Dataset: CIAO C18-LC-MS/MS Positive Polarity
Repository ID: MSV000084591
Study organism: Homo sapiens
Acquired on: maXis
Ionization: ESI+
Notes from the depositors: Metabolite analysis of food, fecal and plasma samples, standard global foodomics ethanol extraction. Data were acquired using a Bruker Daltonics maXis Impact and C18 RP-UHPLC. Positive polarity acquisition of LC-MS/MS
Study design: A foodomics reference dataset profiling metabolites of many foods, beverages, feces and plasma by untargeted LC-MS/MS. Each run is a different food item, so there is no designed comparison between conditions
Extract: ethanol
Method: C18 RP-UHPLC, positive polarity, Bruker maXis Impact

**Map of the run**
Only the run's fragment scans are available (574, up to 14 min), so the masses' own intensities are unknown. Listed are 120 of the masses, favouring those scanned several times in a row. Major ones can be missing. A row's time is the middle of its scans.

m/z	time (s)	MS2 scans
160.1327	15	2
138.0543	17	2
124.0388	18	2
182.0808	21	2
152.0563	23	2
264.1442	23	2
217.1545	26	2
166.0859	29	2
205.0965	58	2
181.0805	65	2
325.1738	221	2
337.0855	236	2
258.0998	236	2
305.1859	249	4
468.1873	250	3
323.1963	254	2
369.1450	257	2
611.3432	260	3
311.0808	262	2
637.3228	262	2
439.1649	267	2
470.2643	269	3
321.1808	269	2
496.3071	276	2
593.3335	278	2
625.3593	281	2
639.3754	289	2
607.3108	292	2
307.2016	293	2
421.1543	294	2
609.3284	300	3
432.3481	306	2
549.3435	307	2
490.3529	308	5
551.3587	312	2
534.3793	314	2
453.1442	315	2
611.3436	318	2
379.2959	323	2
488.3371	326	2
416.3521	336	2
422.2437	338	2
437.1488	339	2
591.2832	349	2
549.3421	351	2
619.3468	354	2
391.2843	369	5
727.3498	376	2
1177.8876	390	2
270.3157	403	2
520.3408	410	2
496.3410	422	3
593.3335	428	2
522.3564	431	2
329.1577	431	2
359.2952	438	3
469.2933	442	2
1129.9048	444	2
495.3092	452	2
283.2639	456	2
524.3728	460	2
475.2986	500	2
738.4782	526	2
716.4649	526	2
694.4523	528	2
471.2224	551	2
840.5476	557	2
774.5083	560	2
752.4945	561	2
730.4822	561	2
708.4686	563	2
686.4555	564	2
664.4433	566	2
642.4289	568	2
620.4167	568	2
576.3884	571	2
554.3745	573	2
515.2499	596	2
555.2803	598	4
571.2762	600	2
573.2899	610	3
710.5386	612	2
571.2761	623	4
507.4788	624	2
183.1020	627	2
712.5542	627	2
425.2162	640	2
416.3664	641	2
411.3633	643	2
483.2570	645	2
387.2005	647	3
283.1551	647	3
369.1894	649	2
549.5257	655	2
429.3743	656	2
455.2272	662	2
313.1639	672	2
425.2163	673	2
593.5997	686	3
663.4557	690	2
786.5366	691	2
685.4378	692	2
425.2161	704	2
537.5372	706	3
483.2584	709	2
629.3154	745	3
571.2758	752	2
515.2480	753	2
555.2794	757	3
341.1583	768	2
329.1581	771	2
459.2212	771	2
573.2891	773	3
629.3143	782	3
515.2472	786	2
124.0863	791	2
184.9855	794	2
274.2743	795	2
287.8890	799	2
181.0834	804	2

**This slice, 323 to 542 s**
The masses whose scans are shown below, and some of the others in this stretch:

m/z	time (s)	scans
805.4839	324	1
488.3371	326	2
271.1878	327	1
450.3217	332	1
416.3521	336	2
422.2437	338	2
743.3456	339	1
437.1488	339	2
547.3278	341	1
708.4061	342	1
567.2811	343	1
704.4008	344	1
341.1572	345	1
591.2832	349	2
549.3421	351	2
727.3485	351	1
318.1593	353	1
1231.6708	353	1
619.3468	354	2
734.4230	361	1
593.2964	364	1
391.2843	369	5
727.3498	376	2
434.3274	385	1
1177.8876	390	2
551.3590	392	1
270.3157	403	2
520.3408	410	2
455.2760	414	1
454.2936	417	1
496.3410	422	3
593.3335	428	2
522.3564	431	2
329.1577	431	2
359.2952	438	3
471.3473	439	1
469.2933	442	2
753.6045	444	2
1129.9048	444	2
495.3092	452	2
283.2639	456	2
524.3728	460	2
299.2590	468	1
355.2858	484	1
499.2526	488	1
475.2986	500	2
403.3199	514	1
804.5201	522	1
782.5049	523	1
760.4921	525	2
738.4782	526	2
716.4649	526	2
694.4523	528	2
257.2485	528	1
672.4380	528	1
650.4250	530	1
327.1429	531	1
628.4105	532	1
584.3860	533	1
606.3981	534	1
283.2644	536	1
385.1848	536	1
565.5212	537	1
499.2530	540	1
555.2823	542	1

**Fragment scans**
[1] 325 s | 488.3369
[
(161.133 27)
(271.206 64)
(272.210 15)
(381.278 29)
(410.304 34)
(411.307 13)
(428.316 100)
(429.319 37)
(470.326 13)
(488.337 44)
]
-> The ion is C29H46NO5+. Likely class: Steroids and steroid derivatives.
Assigned peaks:
- 161.133: C12H17+
- 271.206: C19H27O+
- 381.278: C26H37O2+
- 410.304: C27H40NO2+ (loss of C2H6O3)
- 428.316: C27H42NO3+ (loss of C2H4O2)
- 470.326: C29H44NO4+ (loss of H2O)
- 488.337: C29H46NO5+ precursor

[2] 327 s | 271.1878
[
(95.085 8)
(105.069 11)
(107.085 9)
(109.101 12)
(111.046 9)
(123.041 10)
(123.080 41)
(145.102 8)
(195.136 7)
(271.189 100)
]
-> Ion formula probably C15H27O4+. A better scan would help confirm this.
Assigned peaks:
- 95.085: C7H11+
- 105.069: C8H9+
- 107.085: C8H11+
- 109.101: C8H13+
- 145.102: C11H13+
- 195.136: C12H19O2+ (loss of C3H8O2)
- 271.189: C15H27O4+ precursor

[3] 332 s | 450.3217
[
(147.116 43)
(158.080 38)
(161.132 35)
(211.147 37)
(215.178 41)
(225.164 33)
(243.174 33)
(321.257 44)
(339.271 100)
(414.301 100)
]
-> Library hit: glycodeoxycholic acid; C26H43NO5; [M+H]+; CC(CCC(=O)NCC(=O)O)C1CCC2C3CCC4CC(O)CCC4(C)C3CC(O)C12C. A positional isomer or stereoisomer could give the same spectrum. (Lipids and lipid-like molecules / Steroids and steroid derivatives).
Assigned peaks:
- 147.116: C11H15+
- 158.080: C7H12NO3+
- 161.132: C12H17+
- 211.147: C16H19+
- 215.178: C16H23+
- 225.164: C17H21+
- 243.174: C17H23O+
- 321.257: C24H33+
- 414.301: C26H40NO3+ (loss of 2 H2O)

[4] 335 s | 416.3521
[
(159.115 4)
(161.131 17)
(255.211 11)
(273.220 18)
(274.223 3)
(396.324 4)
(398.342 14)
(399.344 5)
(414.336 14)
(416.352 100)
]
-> Tentative: Tomatidine (C27H45NO2, [M+H]+), CC1CCC2(NC1)OC1CC3C4CCC5CC(O)CCC5(C)C4CCC3(C)C1C2C, or a close isomer. Class: Lipids and lipid-like molecules / Steroids and steroid derivatives.
Assigned peaks:
- 159.115: C12H15+
- 161.131: C12H17+
- 255.211: C19H27+
- 273.220: C19H29O+
- 398.342: C27H44NO+ (loss of H2O)
- 416.352: C27H46NO2+ precursor

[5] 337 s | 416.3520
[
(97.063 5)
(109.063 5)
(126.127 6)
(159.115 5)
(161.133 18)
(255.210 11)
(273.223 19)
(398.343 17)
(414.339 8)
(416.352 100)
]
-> [M+H]+ of C27H45NO2; probably Tomatidine, CC1CCC2(NC1)OC1CC3C4CCC5CC(O)CCC5(C)C4CCC3(C)C1C2C or a near isomer. Likely class: Steroids and steroid derivatives.
Chance of each structure for C27H45NO2 [M+H]+:
- 0.48 Tomatidine, CC1CCC2(NC1)OC1CC3C4CCC5CC(O)CCC5(C)C4CCC3(C)C1C2C
- 0.13 CC1=C(CCC(C)CN)OC2CC3C4CCC5CC(O)CCC5(C)C4CCC3(C)C12
- 0.06 COC1CCC2C(CCC3C2CCC2(C)C3CC3OC4(CCC(C)CN4)C(C)C32)C1
- 0.03 CC1CCC2(NC1)OC1CC3C4CCC5CCCCC5(C)C4CCC3(C)C1(O)C2C (in silico)
- 0.30 not listed
Assigned peaks:
- 97.063: C6H9O+
- 109.063: C7H9O+
- 126.127: C8H16N+
- 159.115: C12H15+
- 161.133: C12H17+
- 255.210: C19H27+
- 273.223: C19H29O+
- 398.343: C27H44NO+ (loss of H2O)
- 416.352: C27H46NO2+ precursor

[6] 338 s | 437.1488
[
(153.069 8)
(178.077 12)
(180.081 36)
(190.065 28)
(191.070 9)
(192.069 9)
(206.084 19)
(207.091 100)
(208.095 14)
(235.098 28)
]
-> Putatively Losartan carboxylic acid (C22H21ClN6O2, [M+H]+): CCCCc1nc(Cl)c(C(=O)O)n1Cc1ccc(-c2ccccc2-c2nn[nH]n2)cc1 Stereochemistry is not determined. (Benzenoids / Benzene and substituted derivatives).
Assigned peaks:
- 153.069: C12H9+
- 180.081: C13H10N+
- 190.065: C14H8N+

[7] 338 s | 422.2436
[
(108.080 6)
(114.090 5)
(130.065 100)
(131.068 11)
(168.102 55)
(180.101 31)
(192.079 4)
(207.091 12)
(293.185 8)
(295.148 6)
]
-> Likely formula C25H31N3O3 ([M+H]+, ion C25H32N3O3+).
Assigned peaks:
- 108.080: C7H10N+
- 114.090: C6H12NO+
- 130.065: C9H8N+
- 168.102: C9H14NO2+
- 180.101: C10H14NO2+
- 207.091: C14H11N2+
- 293.185: C16H25N2O3+
- 295.148: C23H19+

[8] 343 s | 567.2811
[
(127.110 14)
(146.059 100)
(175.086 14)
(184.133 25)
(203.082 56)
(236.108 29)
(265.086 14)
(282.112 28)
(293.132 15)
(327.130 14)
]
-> Ion formula probably C30H39N4O7+.
Assigned peaks:
- 127.110: C8H15O+
- 146.059: C9H8NO+
- 175.086: C10H11N2O+
- 184.133: C10H18NO2+
- 203.082: C11H11N2O2+
- 236.108: C16H14NO+
- 265.086: C17H13O3+
- 282.112: C17H16NO3+

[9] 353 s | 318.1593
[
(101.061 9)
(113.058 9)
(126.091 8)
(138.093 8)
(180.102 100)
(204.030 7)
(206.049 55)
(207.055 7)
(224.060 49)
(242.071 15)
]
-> Fragments with one fitting formula: 101.061 C5H9O2+.

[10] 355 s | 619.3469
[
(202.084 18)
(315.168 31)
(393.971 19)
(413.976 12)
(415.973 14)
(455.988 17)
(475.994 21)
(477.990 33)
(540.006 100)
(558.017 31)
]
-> Ion formula probably C33H48N4NaO6+. A better scan would help confirm this. Much of the strong signal is not assigned to this ion.

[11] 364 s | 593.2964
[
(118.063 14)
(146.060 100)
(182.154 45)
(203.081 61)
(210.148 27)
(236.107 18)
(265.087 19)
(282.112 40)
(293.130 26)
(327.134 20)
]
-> Ion formula probably C32H41N4O7+.
Assigned peaks:
- 118.063: C8H8N+
- 146.060: C9H8NO+
- 182.154: C11H20NO+
- 203.081: C11H11N2O2+
- 210.148: C12H20NO2+
- 236.107: C16H14NO+
- 265.087: C17H13O3+
- 282.112: C17H16NO3+

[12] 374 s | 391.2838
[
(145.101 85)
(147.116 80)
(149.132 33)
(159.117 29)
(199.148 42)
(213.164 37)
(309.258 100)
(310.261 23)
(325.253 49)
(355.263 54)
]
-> Formula C24H38O4, ion [M+H]+. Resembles 12-Ketolithocholic acid (CC(CCC(=O)O)C1CCC2C3CCC4CC(O)CCC4(C)C3CC(=O)C12C) but not peak for peak; possibly an isomer. Class: Lipids and lipid-like molecules / Steroids and steroid derivatives.
Assigned peaks:
- 145.101: C11H13+
- 147.116: C11H15+
- 149.132: C11H17+
- 159.117: C12H15+
- 199.148: C15H19+
- 213.164: C16H21+
- 309.258: C23H33+
- 355.263: C24H35O2+ (loss of 2 H2O)

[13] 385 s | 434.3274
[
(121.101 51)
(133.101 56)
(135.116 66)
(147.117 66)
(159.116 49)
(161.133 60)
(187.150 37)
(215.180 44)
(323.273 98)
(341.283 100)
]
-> Formula C26H43NO4, ion [M+H]+. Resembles Glycolithocholic acid (CC(CCC(=O)NCC(=O)O)C1CCC2C3CCC4CC(O)CCC4(C)C3CCC12C) but not peak for peak; possibly an isomer. Class: Lipids and lipid-like molecules / Steroids and steroid derivatives.
Assigned peaks:
- 121.101: C9H13+
- 133.101: C10H13+
- 135.116: C10H15+
- 147.117: C11H15+
- 159.116: C12H15+
- 161.133: C12H17+
- 215.180: C16H23+
- 323.273: C24H35+
- 341.283: C24H37O+ (loss of C2H7NO3)

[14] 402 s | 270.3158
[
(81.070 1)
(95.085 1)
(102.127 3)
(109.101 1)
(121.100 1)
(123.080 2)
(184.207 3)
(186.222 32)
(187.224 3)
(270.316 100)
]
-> The ion is C18H40N+. Likely class: Organonitrogen compounds.
Assigned peaks:
- 102.127: C6H16N+
- 184.207: C12H26N+ (loss of C6H14)
- 186.222: C12H28N+ (loss of C6H12)
- 270.316: C18H40N+ precursor

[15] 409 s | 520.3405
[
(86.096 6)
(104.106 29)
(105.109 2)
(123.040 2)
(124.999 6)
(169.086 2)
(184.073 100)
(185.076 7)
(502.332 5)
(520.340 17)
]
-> lysophosphatidylcholine; LPC 18:2; C26H50NO7P; [M+H]+.
Assigned peaks:
- 86.096: C5H12N+
- 104.106: C5H14NO+
- 124.999: C2H6O4P+
- 502.332: C26H49NO6P+ (loss of H2O)
- 520.340: C26H51NO7P+ precursor

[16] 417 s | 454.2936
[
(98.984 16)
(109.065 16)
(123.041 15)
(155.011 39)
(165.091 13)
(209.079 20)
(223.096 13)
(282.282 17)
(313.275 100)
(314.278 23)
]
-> Lipid: LPE 16:0 (C21H44NO7P, [M+H]+). The spectrum gives chain length, not branching or attachment site.
Assigned peaks:
- 98.984: H4O4P+
- 109.065: C7H9O+
- 165.091: C10H13O2+
- 223.096: C12H15O4+
- 313.275: C19H37O3+

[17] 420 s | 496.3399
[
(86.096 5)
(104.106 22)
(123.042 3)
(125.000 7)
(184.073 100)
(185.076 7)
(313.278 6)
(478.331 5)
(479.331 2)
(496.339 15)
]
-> Fragments are those of a lysophosphatidylcholine. Mass fits LPC 16:0, C24H50NO7P, as [M+H]+.
Assigned peaks:
- 86.096: C5H12N+
- 104.106: C5H14NO+
- 125.000: C2H6O4P+
- 478.331: C24H49NO6P+ (loss of H2O)
- 496.339: C24H51NO7P+ precursor

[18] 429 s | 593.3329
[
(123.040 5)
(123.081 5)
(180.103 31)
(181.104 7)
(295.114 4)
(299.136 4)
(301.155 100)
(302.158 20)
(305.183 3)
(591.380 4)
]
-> Likely formula C33H44N4O6 ([M+H]+, ion C33H45N4O6+). Likely class: Tetrapyrroles and derivatives.
Chance of each structure for C33H44N4O6 [M+H]+:
- 0.45 Urobilinogen, CCC1=C(C)C(Cc2[nH]c(Cc3[nH]c(CC4NC(=O)C(C)=C4CC)c(C)c3CCC(=O)O)c(CCC(=O)O)c2C)NC1=O
- 0.55 not listed
Assigned peaks:
- 180.103: C10H14NO2+

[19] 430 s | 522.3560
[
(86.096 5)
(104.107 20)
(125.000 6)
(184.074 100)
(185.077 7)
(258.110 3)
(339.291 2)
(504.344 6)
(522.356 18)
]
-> Lipid: LPC 18:1 (C26H52NO7P, [M+H]+).
Assigned peaks:
- 86.096: C5H12N+
- 104.107: C5H14NO+
- 125.000: C2H6O4P+
- 504.344: C26H51NO6P+ (loss of H2O)
- 522.356: C26H53NO7P+ precursor

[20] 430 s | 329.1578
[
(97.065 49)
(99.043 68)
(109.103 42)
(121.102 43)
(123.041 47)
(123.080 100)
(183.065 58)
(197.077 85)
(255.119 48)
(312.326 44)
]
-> Ion formula probably C16H25O7+. This spectrum alone may not be enough to confirm it.
Chance of each structure for C16H24O7 [M+H]+:
- 0.20 Rhododendrin, CC(CCc1ccc(O)cc1)OC1OC(CO)C(O)C(O)C1O
- 0.05 CC(O)CCc1ccc(OC2OC(CO)C(O)C(O)C2O)cc1
- 0.75 not listed
Assigned peaks:
- 97.065: C6H9O+
- 99.043: C5H7O2+
- 109.103: C8H13+
- 121.102: C9H13+
- 183.065: C9H11O4+

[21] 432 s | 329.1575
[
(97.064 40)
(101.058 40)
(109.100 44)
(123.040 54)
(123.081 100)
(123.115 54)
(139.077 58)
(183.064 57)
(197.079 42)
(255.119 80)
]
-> Unassigned.

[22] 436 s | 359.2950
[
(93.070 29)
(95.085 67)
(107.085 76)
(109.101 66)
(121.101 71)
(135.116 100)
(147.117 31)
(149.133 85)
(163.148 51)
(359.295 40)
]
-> Lithocholic acid, C24H40O3, [M+H-H2O]+, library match (level 2). SMILES CC(CCC(=O)O)C1CCC2C3CCC4CC(O)CCC4(C)C3CCC12C Isomers are not excluded. Belongs to Lipids and lipid-like molecules > Steroids and steroid derivatives.
Assigned peaks:
- 95.085: C7H11+
- 107.085: C8H11+
- 109.101: C8H13+
- 121.101: C9H13+
- 135.116: C10H15+
- 147.117: C11H15+
- 149.133: C11H17+
- 163.148: C12H19+
- 359.295: C24H39O2+ precursor

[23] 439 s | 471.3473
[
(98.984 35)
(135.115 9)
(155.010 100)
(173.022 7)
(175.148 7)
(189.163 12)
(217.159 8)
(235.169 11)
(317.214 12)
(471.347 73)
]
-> Tentatively enoxolone, CC1(C(=O)O)CCC2(C)CCC3(C)C(=CC(=O)C4C5(C)CCC(O)C(C)(C)C5CCC43C)C2C1 (C30H46O4, [M+H]+). Much of the strong signal is not assigned to this ion.

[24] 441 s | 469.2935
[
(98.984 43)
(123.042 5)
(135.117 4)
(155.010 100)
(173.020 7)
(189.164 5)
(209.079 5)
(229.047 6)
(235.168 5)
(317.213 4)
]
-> A weak lead: LPG O-16:1, C22H45O8P, [M+H]+.
Assigned peaks:
- 98.984: H4O4P+
- 135.117: C10H15+
- 173.020: C3H10O6P+
- 189.164: C14H21+
- 235.168: C15H23O2+
- 317.213: C20H29O3+

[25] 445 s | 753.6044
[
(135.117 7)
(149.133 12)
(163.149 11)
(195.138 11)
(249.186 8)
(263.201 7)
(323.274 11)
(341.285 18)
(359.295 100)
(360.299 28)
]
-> The ion is C48H81O6+. Likely class: Steroids and steroid derivatives.
Assigned peaks:
- 135.117: C10H15+
- 149.133: C11H17+
- 163.149: C12H19+
- 195.138: C12H19O2+
- 249.186: C16H25O2+
- 263.201: C17H27O2+
- 323.274: C24H35+
- 341.285: C24H37O+
- 359.295: C24H39O2+

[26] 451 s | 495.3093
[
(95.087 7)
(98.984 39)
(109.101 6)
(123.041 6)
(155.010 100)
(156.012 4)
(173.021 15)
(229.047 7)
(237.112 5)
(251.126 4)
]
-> Likely formula C24H47O8P ([M+H]+, ion C24H48O8P+). Likely class: Glycerophospholipids.
Assigned peaks:
- 95.087: C7H11+
- 98.984: H4O4P+
- 109.101: C8H13+
- 155.010: C3H8O5P+
- 251.126: C14H19O4+

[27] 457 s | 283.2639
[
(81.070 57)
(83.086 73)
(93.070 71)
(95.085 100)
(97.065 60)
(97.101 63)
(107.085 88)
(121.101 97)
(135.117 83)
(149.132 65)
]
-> The ion is C18H35O2+. Likely class: Fatty Acyls.
Assigned peaks:
- 81.070: C6H9+
- 83.086: C6H11+
- 93.070: C7H9+
- 95.085: C7H11+
- 97.065: C6H9O+
- 97.101: C7H13+
- 107.085: C8H11+
- 121.101: C9H13+
- 135.117: C10H15+
- 149.132: C11H17+

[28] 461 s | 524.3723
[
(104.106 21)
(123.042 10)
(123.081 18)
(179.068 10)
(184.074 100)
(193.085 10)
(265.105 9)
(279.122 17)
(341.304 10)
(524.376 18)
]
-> Level 3: LPC 18:0 | C26H54NO7P | [M+H]+. The spectrum gives chain length, not branching or attachment site.
Assigned peaks:
- 104.106: C5H14NO+
- 179.068: C10H11O3+
- 193.085: C11H13O3+
- 341.304: C21H41O3+

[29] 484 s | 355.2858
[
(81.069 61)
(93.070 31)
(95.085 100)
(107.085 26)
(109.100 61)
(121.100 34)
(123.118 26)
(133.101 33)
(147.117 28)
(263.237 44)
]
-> Likely formula C21H38O4 ([M+H]+, ion C21H39O4+).
Assigned peaks:
- 81.069: C6H9+
- 93.070: C7H9+
- 95.085: C7H11+
- 107.085: C8H11+
- 109.100: C8H13+
- 121.100: C9H13+
- 123.118: C9H15+
- 133.101: C10H13+
- 147.117: C11H15+
- 263.237: C18H31O+ (loss of C3H8O3)

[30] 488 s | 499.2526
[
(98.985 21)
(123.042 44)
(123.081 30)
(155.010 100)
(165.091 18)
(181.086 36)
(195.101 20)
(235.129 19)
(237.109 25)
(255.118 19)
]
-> Candidate ion formulas, none certain: C23H40NaO10+ 0.13.

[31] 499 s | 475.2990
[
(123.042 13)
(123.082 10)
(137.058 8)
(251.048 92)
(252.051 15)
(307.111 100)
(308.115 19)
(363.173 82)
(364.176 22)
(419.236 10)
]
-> Likely formula C28H43O4P ([M+H]+, ion C28H44O4P+). Likely class: Organic phosphoric acids and derivatives.
Assigned peaks:
- 307.111: C16H20O4P+
- 363.173: C20H28O4P+
- 419.236: C24H36O4P+ (loss of C4H8)

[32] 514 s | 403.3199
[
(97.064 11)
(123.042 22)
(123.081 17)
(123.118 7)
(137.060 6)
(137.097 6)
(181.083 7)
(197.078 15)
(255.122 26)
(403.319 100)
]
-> Fragments with one fitting formula: 123.118 C9H15+.

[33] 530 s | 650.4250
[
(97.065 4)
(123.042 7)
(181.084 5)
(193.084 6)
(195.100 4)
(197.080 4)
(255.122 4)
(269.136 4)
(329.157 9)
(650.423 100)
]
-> Candidate ion formulas, none certain: C36H60NO9+ 0.16.

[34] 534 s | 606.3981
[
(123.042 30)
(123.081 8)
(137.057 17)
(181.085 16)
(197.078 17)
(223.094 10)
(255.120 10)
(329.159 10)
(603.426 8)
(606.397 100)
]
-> Unassigned.

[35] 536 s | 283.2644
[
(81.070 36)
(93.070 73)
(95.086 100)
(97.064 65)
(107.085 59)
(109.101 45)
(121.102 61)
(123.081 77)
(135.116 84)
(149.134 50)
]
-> Likely formula C18H34O2 ([M+H]+, ion C18H35O2+).
Assigned peaks:
- 81.070: C6H9+
- 93.070: C7H9+
- 95.086: C7H11+
- 97.064: C6H9O+
- 107.085: C8H11+
- 109.101: C8H13+
- 121.102: C9H13+
- 135.116: C10H15+
- 149.134: C11H17+

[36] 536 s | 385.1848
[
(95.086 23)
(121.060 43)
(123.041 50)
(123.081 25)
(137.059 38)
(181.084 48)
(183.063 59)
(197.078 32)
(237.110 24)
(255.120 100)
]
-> Fragments with one fitting formula: 95.086 C7H11+.

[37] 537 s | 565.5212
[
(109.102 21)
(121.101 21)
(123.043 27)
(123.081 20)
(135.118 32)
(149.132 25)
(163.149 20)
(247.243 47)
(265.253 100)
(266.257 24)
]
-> The ion is C36H69O4+. Likely class: Fatty Acyls.
Assigned peaks:
- 109.102: C8H13+
- 121.101: C9H13+
- 135.118: C10H15+
- 149.132: C11H17+
- 163.149: C12H19+
- 247.243: C18H31+
- 265.253: C18H33O+

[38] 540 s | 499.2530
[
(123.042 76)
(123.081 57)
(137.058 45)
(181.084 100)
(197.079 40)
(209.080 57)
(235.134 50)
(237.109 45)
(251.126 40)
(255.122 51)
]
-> Candidate ion formulas, none certain: C25H39O10+ 0.21; C23H40NaO10+ 0.08.

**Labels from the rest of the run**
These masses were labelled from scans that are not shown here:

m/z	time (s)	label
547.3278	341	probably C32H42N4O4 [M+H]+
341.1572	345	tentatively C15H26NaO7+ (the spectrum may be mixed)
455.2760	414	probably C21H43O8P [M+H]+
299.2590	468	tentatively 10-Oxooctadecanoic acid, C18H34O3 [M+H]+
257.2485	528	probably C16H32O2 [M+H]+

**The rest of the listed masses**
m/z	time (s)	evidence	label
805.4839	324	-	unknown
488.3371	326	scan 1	C29H46NO5+
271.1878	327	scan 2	tentatively C15H27O4+
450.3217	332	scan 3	putatively glycodeoxycholic acid, C26H43NO5 [M+H]+
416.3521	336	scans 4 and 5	likely Tomatidine or an isomer, C27H45NO2 [M+H]+
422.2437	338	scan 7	probably C25H31N3O3 [M+H]+
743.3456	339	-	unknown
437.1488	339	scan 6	putatively Losartan carboxylic acid, C22H21ClN6O2 [M+H]+
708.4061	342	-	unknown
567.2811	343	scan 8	tentatively C30H39N4O7+
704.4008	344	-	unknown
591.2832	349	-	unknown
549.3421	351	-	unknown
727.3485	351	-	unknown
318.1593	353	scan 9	unknown
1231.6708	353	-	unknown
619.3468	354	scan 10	tentatively C33H48N4NaO6+ (the spectrum may be mixed)
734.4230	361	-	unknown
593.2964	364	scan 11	tentatively C32H41N4O7+
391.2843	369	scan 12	tentatively 12-Ketolithocholic acid or an isomer, C24H38O4 [M+H]+
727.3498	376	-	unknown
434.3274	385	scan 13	tentatively Glycolithocholic acid or an isomer, C26H43NO4 [M+H]+
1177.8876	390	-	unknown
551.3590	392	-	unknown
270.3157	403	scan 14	C18H40N+
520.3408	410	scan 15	LPC 18:2, C26H50NO7P [M+H]+
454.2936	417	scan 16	LPE 16:0, C21H44NO7P [M+H]+
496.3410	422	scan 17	LPC 16:0, C24H50NO7P [M+H]+
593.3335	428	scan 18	probably C33H44N4O6 [M+H]+
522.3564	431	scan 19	LPC 18:1, C26H52NO7P [M+H]+
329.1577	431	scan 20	tentatively C16H25O7+
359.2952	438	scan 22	putatively Lithocholic acid, C24H40O3 [M+H-H2O]+
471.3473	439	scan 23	tentatively enoxolone, C30H46O4 [M+H]+ (the spectrum may be mixed)
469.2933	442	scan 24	tentatively LPG O-16:1, C22H45O8P [M+H]+
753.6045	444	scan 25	C48H81O6+
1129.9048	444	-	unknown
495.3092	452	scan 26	probably C24H47O8P [M+H]+
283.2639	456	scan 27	C18H35O2+
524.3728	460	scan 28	LPC 18:0, C26H54NO7P [M+H]+
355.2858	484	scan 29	probably C21H38O4 [M+H]+
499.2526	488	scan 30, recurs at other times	unknown (perhaps background, or a peak's tail)
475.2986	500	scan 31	probably C28H43O4P [M+H]+
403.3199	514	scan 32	unknown
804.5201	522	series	probably an ethoxylated polymer, one of a series with steps of C2H4O
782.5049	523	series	probably an ethoxylated polymer, one of a series with steps of C2H4O
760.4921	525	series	probably an ethoxylated polymer, one of a series with steps of C2H4O
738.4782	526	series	probably an ethoxylated polymer, one of a series with steps of C2H4O
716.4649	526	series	probably an ethoxylated polymer, one of a series with steps of C2H4O
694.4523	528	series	probably an ethoxylated polymer, one of a series with steps of C2H4O
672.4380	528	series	probably an ethoxylated polymer, one of a series with steps of C2H4O
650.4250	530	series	probably an ethoxylated polymer, one of a series with steps of C2H4O
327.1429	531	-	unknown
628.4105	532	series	probably an ethoxylated polymer, one of a series with steps of C2H4O
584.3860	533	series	probably an ethoxylated polymer, one of a series with steps of C2H4O
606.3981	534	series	probably an ethoxylated polymer, one of a series with steps of C2H4O
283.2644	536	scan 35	probably C18H34O2 [M+H]+
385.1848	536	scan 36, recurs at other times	unknown (perhaps background, or a peak's tail)
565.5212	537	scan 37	C36H69O4+
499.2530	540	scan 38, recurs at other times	unknown (perhaps background, or a peak's tail)
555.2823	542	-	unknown